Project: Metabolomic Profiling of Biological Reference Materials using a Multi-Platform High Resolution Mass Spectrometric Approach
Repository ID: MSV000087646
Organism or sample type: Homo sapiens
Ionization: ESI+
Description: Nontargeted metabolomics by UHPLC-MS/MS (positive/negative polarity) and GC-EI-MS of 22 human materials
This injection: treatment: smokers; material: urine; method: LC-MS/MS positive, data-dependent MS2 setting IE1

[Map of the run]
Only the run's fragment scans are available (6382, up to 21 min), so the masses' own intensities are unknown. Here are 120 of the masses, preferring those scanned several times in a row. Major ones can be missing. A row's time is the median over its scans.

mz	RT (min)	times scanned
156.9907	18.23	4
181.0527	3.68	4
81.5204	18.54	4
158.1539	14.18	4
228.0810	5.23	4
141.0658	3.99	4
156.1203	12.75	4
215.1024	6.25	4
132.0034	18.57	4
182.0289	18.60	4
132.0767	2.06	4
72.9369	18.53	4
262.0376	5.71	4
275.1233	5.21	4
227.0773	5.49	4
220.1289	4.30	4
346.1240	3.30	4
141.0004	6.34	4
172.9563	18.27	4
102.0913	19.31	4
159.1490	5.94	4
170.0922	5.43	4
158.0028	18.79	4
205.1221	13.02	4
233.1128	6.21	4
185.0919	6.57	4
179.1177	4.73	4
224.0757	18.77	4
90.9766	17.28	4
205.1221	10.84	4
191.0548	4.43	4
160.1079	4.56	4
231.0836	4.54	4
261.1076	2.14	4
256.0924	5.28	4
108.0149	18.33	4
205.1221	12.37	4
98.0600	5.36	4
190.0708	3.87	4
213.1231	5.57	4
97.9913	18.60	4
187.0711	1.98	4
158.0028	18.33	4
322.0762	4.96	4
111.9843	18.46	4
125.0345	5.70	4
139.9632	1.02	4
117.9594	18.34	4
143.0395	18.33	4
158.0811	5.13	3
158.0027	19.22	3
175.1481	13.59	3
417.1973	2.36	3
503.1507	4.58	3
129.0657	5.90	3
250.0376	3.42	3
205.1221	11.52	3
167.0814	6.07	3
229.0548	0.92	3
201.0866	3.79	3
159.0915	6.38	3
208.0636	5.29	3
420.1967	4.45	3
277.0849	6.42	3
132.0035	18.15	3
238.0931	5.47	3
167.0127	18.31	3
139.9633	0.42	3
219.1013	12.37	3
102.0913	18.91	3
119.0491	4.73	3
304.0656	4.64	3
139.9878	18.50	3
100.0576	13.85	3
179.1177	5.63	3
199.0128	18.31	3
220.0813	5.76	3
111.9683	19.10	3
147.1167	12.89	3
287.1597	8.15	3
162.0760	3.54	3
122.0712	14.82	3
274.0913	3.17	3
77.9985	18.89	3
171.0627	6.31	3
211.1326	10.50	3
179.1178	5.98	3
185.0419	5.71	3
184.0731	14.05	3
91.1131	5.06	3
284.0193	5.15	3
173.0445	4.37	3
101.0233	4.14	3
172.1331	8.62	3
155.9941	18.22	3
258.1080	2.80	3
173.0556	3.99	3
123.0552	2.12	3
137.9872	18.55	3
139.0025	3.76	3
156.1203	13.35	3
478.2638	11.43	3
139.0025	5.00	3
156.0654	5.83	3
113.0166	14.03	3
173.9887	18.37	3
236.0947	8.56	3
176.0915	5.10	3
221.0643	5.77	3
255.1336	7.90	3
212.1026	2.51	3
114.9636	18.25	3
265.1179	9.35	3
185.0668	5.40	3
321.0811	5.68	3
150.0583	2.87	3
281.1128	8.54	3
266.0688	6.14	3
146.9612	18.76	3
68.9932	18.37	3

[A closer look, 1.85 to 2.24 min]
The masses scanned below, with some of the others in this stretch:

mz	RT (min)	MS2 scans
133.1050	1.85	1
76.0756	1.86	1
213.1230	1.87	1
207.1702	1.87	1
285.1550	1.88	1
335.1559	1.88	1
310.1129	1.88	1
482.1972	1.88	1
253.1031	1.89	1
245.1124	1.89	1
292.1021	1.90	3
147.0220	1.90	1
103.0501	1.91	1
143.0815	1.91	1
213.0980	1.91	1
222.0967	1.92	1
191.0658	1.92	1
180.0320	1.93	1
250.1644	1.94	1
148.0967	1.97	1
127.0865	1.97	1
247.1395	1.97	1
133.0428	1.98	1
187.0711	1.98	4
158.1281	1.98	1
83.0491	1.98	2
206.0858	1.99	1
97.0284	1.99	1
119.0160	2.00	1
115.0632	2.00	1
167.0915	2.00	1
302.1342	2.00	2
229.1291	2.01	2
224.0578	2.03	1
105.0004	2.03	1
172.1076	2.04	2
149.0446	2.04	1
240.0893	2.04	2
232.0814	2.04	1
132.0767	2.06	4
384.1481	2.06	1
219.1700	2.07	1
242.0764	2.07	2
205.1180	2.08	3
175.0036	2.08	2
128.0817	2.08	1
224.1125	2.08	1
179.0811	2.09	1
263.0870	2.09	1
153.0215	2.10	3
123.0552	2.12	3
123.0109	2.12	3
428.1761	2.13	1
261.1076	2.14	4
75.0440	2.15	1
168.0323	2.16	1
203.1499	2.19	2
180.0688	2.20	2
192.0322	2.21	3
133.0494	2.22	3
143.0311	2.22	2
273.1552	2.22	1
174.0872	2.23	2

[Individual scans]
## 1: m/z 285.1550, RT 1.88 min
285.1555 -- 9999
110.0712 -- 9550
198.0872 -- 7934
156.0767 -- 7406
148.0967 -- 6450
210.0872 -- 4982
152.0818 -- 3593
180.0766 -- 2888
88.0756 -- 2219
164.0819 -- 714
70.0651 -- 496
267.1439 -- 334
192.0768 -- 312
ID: Ion C12H21N4O4+, likely [M+H]+ of C12H20N4O4; structure open.
Annotated peaks: 70.0651 C4H8N+; 88.0756 C4H10NO+; 110.0712 C5H8N3+; 148.0967 C6H14NO3+; 152.0818 C7H10N3O+; 156.0767 C6H10N3O2+; 164.0819 C8H10N3O+; 180.0766 C8H10N3O2+; 198.0872 C8H12N3O3+; 210.0872 C9H12N3O3+; 285.1555 C12H21N4O4+ (precursor)

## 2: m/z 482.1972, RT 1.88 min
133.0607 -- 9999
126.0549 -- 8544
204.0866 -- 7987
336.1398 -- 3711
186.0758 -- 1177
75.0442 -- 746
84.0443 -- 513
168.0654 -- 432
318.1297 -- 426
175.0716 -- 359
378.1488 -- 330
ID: Ion C18H32N3O12+, likely [M+H]+ of C18H31N3O12; structure open.
Candidates for C18H31N3O12 [M+H]+, with the chance of each: CC(=O)NC1C(NC(=O)CC(N)C(=O)O)OC(COC2OC(C)C(O)C(O)C2O)C(O)C1O: 0.33; CC(=O)NC1C(O)C(O)C(CO)OC1N(C(CC(N)=O)C(=O)O)C1OC(C)C(O)C(O)C1O: 0.03; not listed: 0.64
Annotated peaks: 75.0442 C3H7O2+; 84.0443 C4H6NO+; 126.0549 C6H8NO2+; 133.0607 C4H9N2O3+; 168.0654 C8H10NO3+; 186.0758 C8H12NO4+; 204.0866 C8H14NO5+; 318.1297 C12H20N3O7+; 336.1398 C12H22N3O8+

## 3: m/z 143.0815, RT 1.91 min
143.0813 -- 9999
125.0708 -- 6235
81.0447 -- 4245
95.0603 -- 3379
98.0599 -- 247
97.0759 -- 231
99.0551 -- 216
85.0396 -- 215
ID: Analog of Histidinol (NC(CO)Cc1cnc[nH]1); mass difference +0.9840, +O -HN. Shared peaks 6, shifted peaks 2. Likely C6H10N2O2, observed as [M+H]+. Likely change: NH replaced by O (such as amide to acid). The formula is firmer than the structure.
Annotated peaks: 81.0447 C4H5N2+; 95.0603 C5H7N2+; 97.0759 C5H9N2+; 98.0599 C5H8NO+; 99.0551 C4H7N2O+; 125.0708 C6H9N2O+; 143.0813 C6H11N2O2+ (precursor)

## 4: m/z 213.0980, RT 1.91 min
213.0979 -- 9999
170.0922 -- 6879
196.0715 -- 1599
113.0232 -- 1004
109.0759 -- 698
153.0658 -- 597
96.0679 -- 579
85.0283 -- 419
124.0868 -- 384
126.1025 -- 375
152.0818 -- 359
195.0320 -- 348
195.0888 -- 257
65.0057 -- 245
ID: Ion C8H13N4O3+, likely [M+H]+ of C8H12N4O3; structure open.
Annotated peaks: 85.0283 C4H5O2+; 109.0759 C6H9N2+; 113.0232 C5H5O3+; 124.0868 C6H10N3+; 126.1025 C6H12N3+; 152.0818 C7H10N3O+; 153.0658 C7H9N2O2+; 170.0922 C7H12N3O2+; 196.0715 C8H10N3O3+; 213.0979 C8H13N4O3+ (precursor)

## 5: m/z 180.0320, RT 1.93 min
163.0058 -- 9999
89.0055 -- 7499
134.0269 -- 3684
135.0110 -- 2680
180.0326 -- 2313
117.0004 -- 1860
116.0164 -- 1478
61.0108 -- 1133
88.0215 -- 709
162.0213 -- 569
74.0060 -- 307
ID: S-carboxymethyl-l-cysteine, C5H9NO4S, [M+H]+, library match (level 2). SMILES NC(CSCC(=O)O)C(=O)O.
Annotated peaks: 61.0108 C2H5S+; 74.0060 C2H4NS+; 88.0215 C3H6NS+; 89.0055 C3H5OS+; 116.0164 C4H6NOS+; 117.0004 C4H5O2S+; 134.0269 C4H8NO2S+; 135.0110 C4H7O3S+; 162.0213 C5H8NO3S+; 163.0058 C5H7O4S+; 180.0326 C5H10NO4S+ (precursor)

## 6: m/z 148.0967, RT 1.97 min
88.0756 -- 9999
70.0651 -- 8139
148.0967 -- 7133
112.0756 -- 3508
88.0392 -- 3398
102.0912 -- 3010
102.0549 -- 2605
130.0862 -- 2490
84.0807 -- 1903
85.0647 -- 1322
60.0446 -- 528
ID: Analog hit: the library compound | CC(O)CNC(CC(=O)O)C(=O)O | [M+H]+ | delta -43.9898 | -CO2. (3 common, 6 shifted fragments) Likely C6H13NO3, observed as [M+H]+. Suggests a carboxyl group missing. The formula is firmer than the structure.
Annotated peaks: 70.0651 C4H8N+; 84.0807 C5H10N+; 88.0392 C3H6NO2+; 88.0756 C4H10NO+; 102.0912 C5H12NO+; 112.0756 C6H10NO+; 130.0862 C6H12NO2+; 148.0967 C6H14NO3+ (precursor)

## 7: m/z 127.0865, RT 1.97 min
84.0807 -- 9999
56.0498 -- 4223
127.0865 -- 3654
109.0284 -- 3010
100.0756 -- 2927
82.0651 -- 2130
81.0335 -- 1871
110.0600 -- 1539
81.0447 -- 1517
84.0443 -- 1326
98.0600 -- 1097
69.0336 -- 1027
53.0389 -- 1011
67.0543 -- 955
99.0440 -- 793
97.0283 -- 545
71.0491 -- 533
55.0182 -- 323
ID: Composition C6H11N2O+; not identified further.
Annotated peaks: 53.0389 C4H5+; 56.0498 C3H6N+; 67.0543 C5H7+; 69.0336 C4H5O+; 71.0491 C4H7O+; 81.0335 C5H5O+; 81.0447 C4H5N2+; 82.0651 C5H8N+; 84.0443 C4H6NO+; 84.0807 C5H10N+; 98.0600 C5H8NO+; 100.0756 C5H10NO+; 110.0600 C6H8NO+; 127.0865 C6H11N2O+ (precursor)

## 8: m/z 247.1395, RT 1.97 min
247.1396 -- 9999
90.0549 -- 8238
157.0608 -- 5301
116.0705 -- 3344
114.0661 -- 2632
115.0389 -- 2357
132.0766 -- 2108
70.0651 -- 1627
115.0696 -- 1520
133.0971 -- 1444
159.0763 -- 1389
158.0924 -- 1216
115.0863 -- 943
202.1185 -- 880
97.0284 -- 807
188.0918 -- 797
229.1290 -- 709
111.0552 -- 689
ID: Ion C9H19N4O4+, likely [M+H]+ of C9H18N4O4; structure open.
Annotated peaks: 70.0651 C4H8N+; 90.0549 C3H8NO2+; 97.0284 C5H5O2+; 111.0552 C5H7N2O+; 114.0661 C4H8N3O+; 115.0389 C5H7O3+; 115.0863 C5H11N2O+; 116.0705 C5H10NO2+; 132.0766 C4H10N3O2+; 133.0971 C5H13N2O2+; 157.0608 C6H9N2O3+; 158.0924 C6H12N3O2+; 159.0763 C6H11N2O3+; 188.0918 C8H14NO4+; 202.1185 C8H16N3O3+; 229.1290 C9H17N4O3+; 247.1396 C9H19N4O4+ (precursor)

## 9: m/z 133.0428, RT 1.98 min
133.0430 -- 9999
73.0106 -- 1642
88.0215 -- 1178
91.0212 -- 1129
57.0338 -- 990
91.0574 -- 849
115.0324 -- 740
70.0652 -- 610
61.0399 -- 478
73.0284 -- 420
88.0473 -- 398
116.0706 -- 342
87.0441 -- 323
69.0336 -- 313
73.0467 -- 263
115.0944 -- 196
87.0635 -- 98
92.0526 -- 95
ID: Ion C4H9N2OS+, likely [M+H]+ of C4H8N2OS; structure open.
Candidates for C4H8N2OS [M+H]+, with the chance of each: 2-oxopropyl carbamimidothioate, CC(=O)CSC(=N)N: 0.12; (2-amino-4,5-dihydro-1,3-thiazol-4-yl)methanol, NC1=NC(CO)CS1: 0.04; CC1SC(N)=NC1O (in silico): 0.03; not listed: 0.81
Annotated peaks: 57.0338 C3H5O+; 69.0336 C4H5O+; 70.0652 C4H8N+; 73.0106 C3H5S+; 88.0215 C3H6NS+; 91.0212 C3H7OS+; 115.0324 C4H7N2S+; 133.0430 C4H9N2OS+ (precursor)

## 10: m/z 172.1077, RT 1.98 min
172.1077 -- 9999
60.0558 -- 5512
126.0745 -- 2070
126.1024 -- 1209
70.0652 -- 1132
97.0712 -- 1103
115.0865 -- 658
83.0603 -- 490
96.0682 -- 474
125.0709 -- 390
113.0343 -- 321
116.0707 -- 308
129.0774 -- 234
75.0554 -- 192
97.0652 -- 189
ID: Composition C7H14N3O2+; not identified further.
Annotated peaks: 70.0652 C4H8N+; 83.0603 C4H7N2+; 113.0343 C4H5N2O2+; 115.0865 C5H11N2O+; 116.0707 C5H10NO2+; 125.0709 C6H9N2O+; 126.1024 C6H12N3+; 172.1077 C7H14N3O2+ (precursor)

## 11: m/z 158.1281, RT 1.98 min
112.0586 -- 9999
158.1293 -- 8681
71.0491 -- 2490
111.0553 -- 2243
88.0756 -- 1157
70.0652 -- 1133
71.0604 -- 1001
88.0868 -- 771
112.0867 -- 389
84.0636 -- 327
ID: Tentative composition C7H16N3O+. A better scan would help confirm this.

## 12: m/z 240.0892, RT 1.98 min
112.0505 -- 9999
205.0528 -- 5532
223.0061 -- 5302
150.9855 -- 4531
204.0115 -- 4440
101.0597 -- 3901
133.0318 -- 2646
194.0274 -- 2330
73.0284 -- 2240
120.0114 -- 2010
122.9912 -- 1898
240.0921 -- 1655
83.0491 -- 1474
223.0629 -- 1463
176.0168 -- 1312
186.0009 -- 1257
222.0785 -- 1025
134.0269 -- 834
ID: Precursor loses NH3 to 223.0629, H2O to 222.0785, H2O + NH3 to 205.0528. Small ions: 112.0505 C4H6N3O+, 101.0597 C5H9O2+, 83.0491 C5H7O+, 73.0284 C3H5O2+. No formula scored well. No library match.

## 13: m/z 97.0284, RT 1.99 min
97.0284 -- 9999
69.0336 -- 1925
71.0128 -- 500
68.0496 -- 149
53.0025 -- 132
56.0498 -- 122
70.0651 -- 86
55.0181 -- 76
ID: Composition C5H5O2+; not identified further.
Annotated peaks: 53.0025 C3HO+; 69.0336 C4H5O+; 71.0128 C3H3O2+; 97.0284 C5H5O2+ (precursor)

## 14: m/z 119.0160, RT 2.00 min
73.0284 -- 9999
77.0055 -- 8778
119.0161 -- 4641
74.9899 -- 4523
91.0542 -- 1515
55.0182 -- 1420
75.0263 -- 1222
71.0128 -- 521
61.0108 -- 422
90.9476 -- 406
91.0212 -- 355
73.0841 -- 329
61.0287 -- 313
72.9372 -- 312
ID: Composition C4H7O2S+; not identified further. Another ion of the same compound would help confirm this.
Annotated peaks: 55.0182 C3H3O+; 61.0108 C2H5S+; 71.0128 C3H3O2+; 73.0284 C3H5O2+; 74.9899 C2H3OS+; 75.0263 C3H7S+; 77.0055 C2H5OS+; 119.0161 C4H7O2S+ (precursor)

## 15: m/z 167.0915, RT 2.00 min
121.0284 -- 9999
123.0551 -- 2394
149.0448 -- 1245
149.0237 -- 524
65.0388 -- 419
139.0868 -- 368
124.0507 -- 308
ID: Small ions: 123.0551 C6H7N2O+. No formula scored well. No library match.

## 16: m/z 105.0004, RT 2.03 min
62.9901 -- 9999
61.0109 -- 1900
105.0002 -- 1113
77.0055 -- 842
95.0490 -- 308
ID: Composition C3H5O2S+; not identified further.
Annotated peaks: 61.0109 C2H5S+; 62.9901 CH3OS+; 77.0055 C2H5OS+; 105.0002 C3H5O2S+ (precursor)

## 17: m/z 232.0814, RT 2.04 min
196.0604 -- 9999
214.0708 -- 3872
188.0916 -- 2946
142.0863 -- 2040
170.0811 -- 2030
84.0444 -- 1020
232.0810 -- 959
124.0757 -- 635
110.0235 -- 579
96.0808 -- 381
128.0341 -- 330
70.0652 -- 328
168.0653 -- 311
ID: Composition C9H14NO6+; not identified further. Class: Carboxylic acids and derivatives.
Annotated peaks: 84.0444 C4H6NO+; 110.0235 C5H4NO2+; 124.0757 C7H10NO+; 142.0863 C7H12NO2+; 170.0811 C8H12NO3+; 188.0916 C8H14NO4+; 196.0604 C9H10NO4+; 214.0708 C9H12NO5+; 232.0810 C9H14NO6+ (precursor)

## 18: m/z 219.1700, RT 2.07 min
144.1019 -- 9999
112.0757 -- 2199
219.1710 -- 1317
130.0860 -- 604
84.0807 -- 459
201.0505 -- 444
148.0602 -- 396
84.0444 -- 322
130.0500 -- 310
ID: Composition C10H23N2O3+; not identified further.
Annotated peaks: 84.0807 C5H10N+; 112.0757 C6H10NO+; 130.0860 C6H12NO2+; 144.1019 C7H14NO2+; 219.1710 C10H23N2O3+ (precursor)

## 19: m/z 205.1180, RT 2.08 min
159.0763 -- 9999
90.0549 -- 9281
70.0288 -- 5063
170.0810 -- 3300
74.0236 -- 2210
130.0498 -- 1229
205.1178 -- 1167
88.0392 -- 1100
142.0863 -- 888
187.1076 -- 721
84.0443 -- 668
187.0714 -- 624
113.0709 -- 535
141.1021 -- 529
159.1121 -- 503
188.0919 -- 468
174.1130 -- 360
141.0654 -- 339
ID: Ion C8H17N2O4+, likely [M+H]+ of C8H16N2O4; structure open.
Annotated peaks: 70.0288 C3H4NO+; 74.0236 C2H4NO2+; 84.0443 C4H6NO+; 88.0392 C3H6NO2+; 90.0549 C3H8NO2+; 113.0709 C5H9N2O+; 130.0498 C5H8NO3+; 141.1021 C7H13N2O+; 142.0863 C7H12NO2+; 159.0763 C6H11N2O3+; 159.1121 C7H15N2O2+; 170.0810 C8H12NO3+; 187.1076 C8H15N2O3+; 188.0919 C8H14NO4+; 205.1178 C8H17N2O4+ (precursor)

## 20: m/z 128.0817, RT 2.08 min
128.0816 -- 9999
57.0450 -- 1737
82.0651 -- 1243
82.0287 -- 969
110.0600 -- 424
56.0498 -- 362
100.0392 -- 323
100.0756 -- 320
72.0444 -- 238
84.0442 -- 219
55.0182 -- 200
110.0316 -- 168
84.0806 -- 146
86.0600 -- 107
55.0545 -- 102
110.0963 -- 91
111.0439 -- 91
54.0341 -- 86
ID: Composition C5H10N3O+; not identified further.
Annotated peaks: 54.0341 C3H4N+; 55.0182 C3H3O+; 55.0545 C4H7+; 56.0498 C3H6N+; 57.0450 C2H5N2+; 72.0444 C3H6NO+; 82.0287 C4H4NO+; 84.0442 C4H6NO+; 86.0600 C4H8NO+; 128.0816 C5H10N3O+ (precursor)

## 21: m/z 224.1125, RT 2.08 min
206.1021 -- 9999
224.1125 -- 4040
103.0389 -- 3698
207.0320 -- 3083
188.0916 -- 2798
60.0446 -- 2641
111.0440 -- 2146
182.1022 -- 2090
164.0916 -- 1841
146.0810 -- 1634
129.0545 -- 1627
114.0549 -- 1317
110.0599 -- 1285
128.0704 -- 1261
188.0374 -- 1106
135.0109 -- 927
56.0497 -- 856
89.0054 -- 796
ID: Ion C8H18NO6+, likely [M+H]+ of C8H17NO6; structure open. Class: Organooxygen compounds.
Candidates for C8H17NO6 [M+H]+, with the chance of each: N-(1,3,4,5,6-pentahydroxyhexan-2-yl)acetamide, CC(=O)NC(CO)C(O)C(O)C(O)CO: 0.18; N-[(2S,3R,4R,5R)-2,3,4,5,6-pentahydroxyhexyl]acetamide, CC(=O)NCC(O)C(O)C(O)C(O)CO: 0.09; not listed: 0.73
Annotated peaks: 56.0497 C3H6N+; 60.0446 C2H6NO+; 103.0389 C4H7O3+; 110.0599 C6H8NO+; 111.0440 C6H7O2+; 114.0549 C5H8NO2+; 128.0704 C6H10NO2+; 129.0545 C6H9O3+; 146.0810 C6H12NO3+; 164.0916 C6H14NO4+; 182.1022 C6H16NO5+; 188.0916 C8H14NO4+; 206.1021 C8H16NO5+; 224.1125 C8H18NO6+ (precursor)

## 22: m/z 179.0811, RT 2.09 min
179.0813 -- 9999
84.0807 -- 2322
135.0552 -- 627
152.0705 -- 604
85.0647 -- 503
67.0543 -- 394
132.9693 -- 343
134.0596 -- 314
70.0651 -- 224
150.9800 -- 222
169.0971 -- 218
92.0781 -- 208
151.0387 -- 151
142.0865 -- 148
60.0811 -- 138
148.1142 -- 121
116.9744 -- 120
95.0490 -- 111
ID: Composition C9H11N2O2+; not identified further.

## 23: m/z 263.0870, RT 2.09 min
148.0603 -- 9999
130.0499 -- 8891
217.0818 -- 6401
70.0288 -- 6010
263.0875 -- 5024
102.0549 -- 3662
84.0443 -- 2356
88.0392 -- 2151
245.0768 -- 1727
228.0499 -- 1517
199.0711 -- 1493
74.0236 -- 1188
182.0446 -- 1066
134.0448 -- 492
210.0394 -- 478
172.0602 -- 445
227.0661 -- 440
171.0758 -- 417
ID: Ion C9H15N2O7+, likely [M+H]+ of C9H14N2O7; structure open.
Candidates for C9H14N2O7 [M+H]+, with the chance of each: beta-Asp-Glu, NC(CC(=O)NC(CCC(=O)O)C(=O)O)C(=O)O: 0.28; Asp-Glu, NC(CC(=O)O)C(=O)NC(CCC(=O)O)C(=O)O: 0.04; not listed: 0.68
Annotated peaks: 70.0288 C3H4NO+; 74.0236 C2H4NO2+; 84.0443 C4H6NO+; 88.0392 C3H6NO2+; 102.0549 C4H8NO2+; 130.0499 C5H8NO3+; 134.0448 C4H8NO4+; 148.0603 C5H10NO4+; 171.0758 C7H11N2O3+; 172.0602 C7H10NO4+; 182.0446 C8H8NO4+; 199.0711 C8H11N2O4+; 210.0394 C9H8NO5+; 217.0818 C8H13N2O5+; 227.0661 C9H11N2O5+; 228.0499 C9H10NO6+; 245.0768 C9H13N2O6+; 263.0875 C9H15N2O7+ (precursor)

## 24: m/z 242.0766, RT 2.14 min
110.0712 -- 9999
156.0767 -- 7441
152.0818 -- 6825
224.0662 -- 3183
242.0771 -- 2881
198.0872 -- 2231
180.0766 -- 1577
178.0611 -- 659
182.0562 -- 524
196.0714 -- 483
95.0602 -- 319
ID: Ion C9H12N3O5+, likely [M+H]+ of C9H11N3O5; structure open.
Candidates for C9H11N3O5 [M+H]+, with the chance of each: O=C(O)CC(=O)NC(Cc1cnc[nH]1)C(=O)O (in silico): 0.22; not listed: 0.78
Annotated peaks: 110.0712 C5H8N3+; 152.0818 C7H10N3O+; 156.0767 C6H10N3O2+; 178.0611 C8H8N3O2+; 180.0766 C8H10N3O2+; 182.0562 C7H8N3O3+; 196.0714 C8H10N3O3+; 198.0872 C8H12N3O3+; 224.0662 C9H10N3O4+; 242.0771 C9H12N3O5+ (precursor)

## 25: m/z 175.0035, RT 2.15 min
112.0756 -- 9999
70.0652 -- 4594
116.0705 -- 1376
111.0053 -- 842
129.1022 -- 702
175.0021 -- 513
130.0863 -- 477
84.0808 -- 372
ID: No formula scored well. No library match.

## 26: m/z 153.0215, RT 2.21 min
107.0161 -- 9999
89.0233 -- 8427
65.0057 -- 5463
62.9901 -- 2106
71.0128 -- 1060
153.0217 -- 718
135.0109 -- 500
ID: Ion C4H9O4S+, likely [M+H]+ of C4H8O4S; structure open.
Candidates for C4H8O4S [M+H]+, with the chance of each: 2-hydroxy-3-methylsulfinylpropanoic acid, C[S+]([O-])CC(O)C(=O)O (in silico): 0.20; 3-Hydroxy-3-(methyl-sulphinyl)-propanoic acid, C[S+]([O-])C(O)CC(=O)O: 0.05; not listed: 0.75
Annotated peaks: 62.9901 CH3OS+; 65.0057 CH5OS+; 71.0128 C3H3O2+; 89.0233 C3H5O3+; 107.0161 C3H7O2S+; 135.0109 C4H7O3S+; 153.0217 C4H9O4S+ (precursor)

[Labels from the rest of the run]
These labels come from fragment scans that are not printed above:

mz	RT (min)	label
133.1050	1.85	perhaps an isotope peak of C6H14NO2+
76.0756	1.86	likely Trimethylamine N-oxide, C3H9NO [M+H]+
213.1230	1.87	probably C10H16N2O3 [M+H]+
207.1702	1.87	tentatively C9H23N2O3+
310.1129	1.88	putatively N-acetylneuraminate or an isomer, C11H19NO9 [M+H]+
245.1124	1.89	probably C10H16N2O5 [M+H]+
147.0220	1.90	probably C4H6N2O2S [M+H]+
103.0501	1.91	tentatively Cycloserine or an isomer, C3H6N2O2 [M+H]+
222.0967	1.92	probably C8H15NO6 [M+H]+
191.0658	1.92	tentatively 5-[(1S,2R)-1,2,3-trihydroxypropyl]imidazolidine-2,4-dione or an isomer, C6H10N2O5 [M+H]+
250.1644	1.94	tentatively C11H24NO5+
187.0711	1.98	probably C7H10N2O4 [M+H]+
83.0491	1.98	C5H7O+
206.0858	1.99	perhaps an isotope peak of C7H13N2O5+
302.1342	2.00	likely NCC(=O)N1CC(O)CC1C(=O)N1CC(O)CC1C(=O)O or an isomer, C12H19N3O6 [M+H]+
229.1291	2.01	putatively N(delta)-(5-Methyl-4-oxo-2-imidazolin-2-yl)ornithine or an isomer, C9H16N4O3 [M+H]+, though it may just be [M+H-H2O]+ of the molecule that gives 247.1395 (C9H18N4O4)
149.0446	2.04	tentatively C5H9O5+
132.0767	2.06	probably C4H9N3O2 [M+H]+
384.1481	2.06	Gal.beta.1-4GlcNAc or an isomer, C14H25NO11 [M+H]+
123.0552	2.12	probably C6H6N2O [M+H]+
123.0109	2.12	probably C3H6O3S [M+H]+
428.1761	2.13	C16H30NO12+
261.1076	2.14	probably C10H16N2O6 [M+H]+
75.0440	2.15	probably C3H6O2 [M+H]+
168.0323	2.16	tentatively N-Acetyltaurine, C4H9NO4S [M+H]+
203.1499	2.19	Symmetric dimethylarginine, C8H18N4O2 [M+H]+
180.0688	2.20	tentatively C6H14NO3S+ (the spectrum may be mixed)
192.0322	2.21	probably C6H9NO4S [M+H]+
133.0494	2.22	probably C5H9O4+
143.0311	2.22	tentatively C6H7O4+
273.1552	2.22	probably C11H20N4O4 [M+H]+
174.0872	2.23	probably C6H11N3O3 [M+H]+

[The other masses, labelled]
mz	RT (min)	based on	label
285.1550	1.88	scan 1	probably C12H20N4O4 [M+H]+
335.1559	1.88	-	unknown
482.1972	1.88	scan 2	probably C18H31N3O12 [M+H]+
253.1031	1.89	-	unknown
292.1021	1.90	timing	probably [M+H-H2O]+ of the molecule that gives 310.1129 (putatively N-acetylneuraminate or an isomer)
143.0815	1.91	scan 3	probably C6H10N2O2 [M+H]+
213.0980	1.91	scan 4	probably C8H12N4O3 [M+H]+
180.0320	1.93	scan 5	putatively S-carboxymethyl-l-cysteine, C5H9NO4S [M+H]+
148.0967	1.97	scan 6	probably C6H13NO3 [M+H]+
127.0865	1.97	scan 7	C6H11N2O+
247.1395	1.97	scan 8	probably C9H18N4O4 [M+H]+
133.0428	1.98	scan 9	probably C4H8N2OS [M+H]+
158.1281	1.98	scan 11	tentatively C7H16N3O+
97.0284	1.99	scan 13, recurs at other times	C5H5O2+ (perhaps background, or a peak's tail)
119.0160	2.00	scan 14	probably C4H7O2S+
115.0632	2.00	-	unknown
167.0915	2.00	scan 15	unknown
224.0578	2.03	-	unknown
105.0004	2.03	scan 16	C3H5O2S+
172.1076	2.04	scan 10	C7H14N3O2+
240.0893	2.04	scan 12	unknown
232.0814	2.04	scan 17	C9H14NO6+
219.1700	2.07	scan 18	C10H23N2O3+
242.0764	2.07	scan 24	probably C9H11N3O5 [M+H]+
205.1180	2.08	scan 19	probably C8H16N2O4 [M+H]+
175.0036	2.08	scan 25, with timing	probably [M+Na]+ of the molecule that gives 153.0215 (C4H8O4S)
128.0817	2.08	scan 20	C5H10N3O+
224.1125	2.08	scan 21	probably C8H17NO6 [M+H]+
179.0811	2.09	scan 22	probably C9H11N2O2+
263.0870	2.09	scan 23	probably C9H14N2O7 [M+H]+
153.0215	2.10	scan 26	probably C4H8O4S [M+H]+

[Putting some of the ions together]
- At 1.88 min, 2 masses probably come from one molecule, putatively N-acetylneuraminate or an isomer (C11H19NO9): 310.1129 [M+H]+ and 292.1021 [M+H-H2O]+.
- At 2.10 min, 2 masses probably come from one molecule, C4H8O4S: 153.0215 [M+H]+ and 175.0036 [M+Na]+.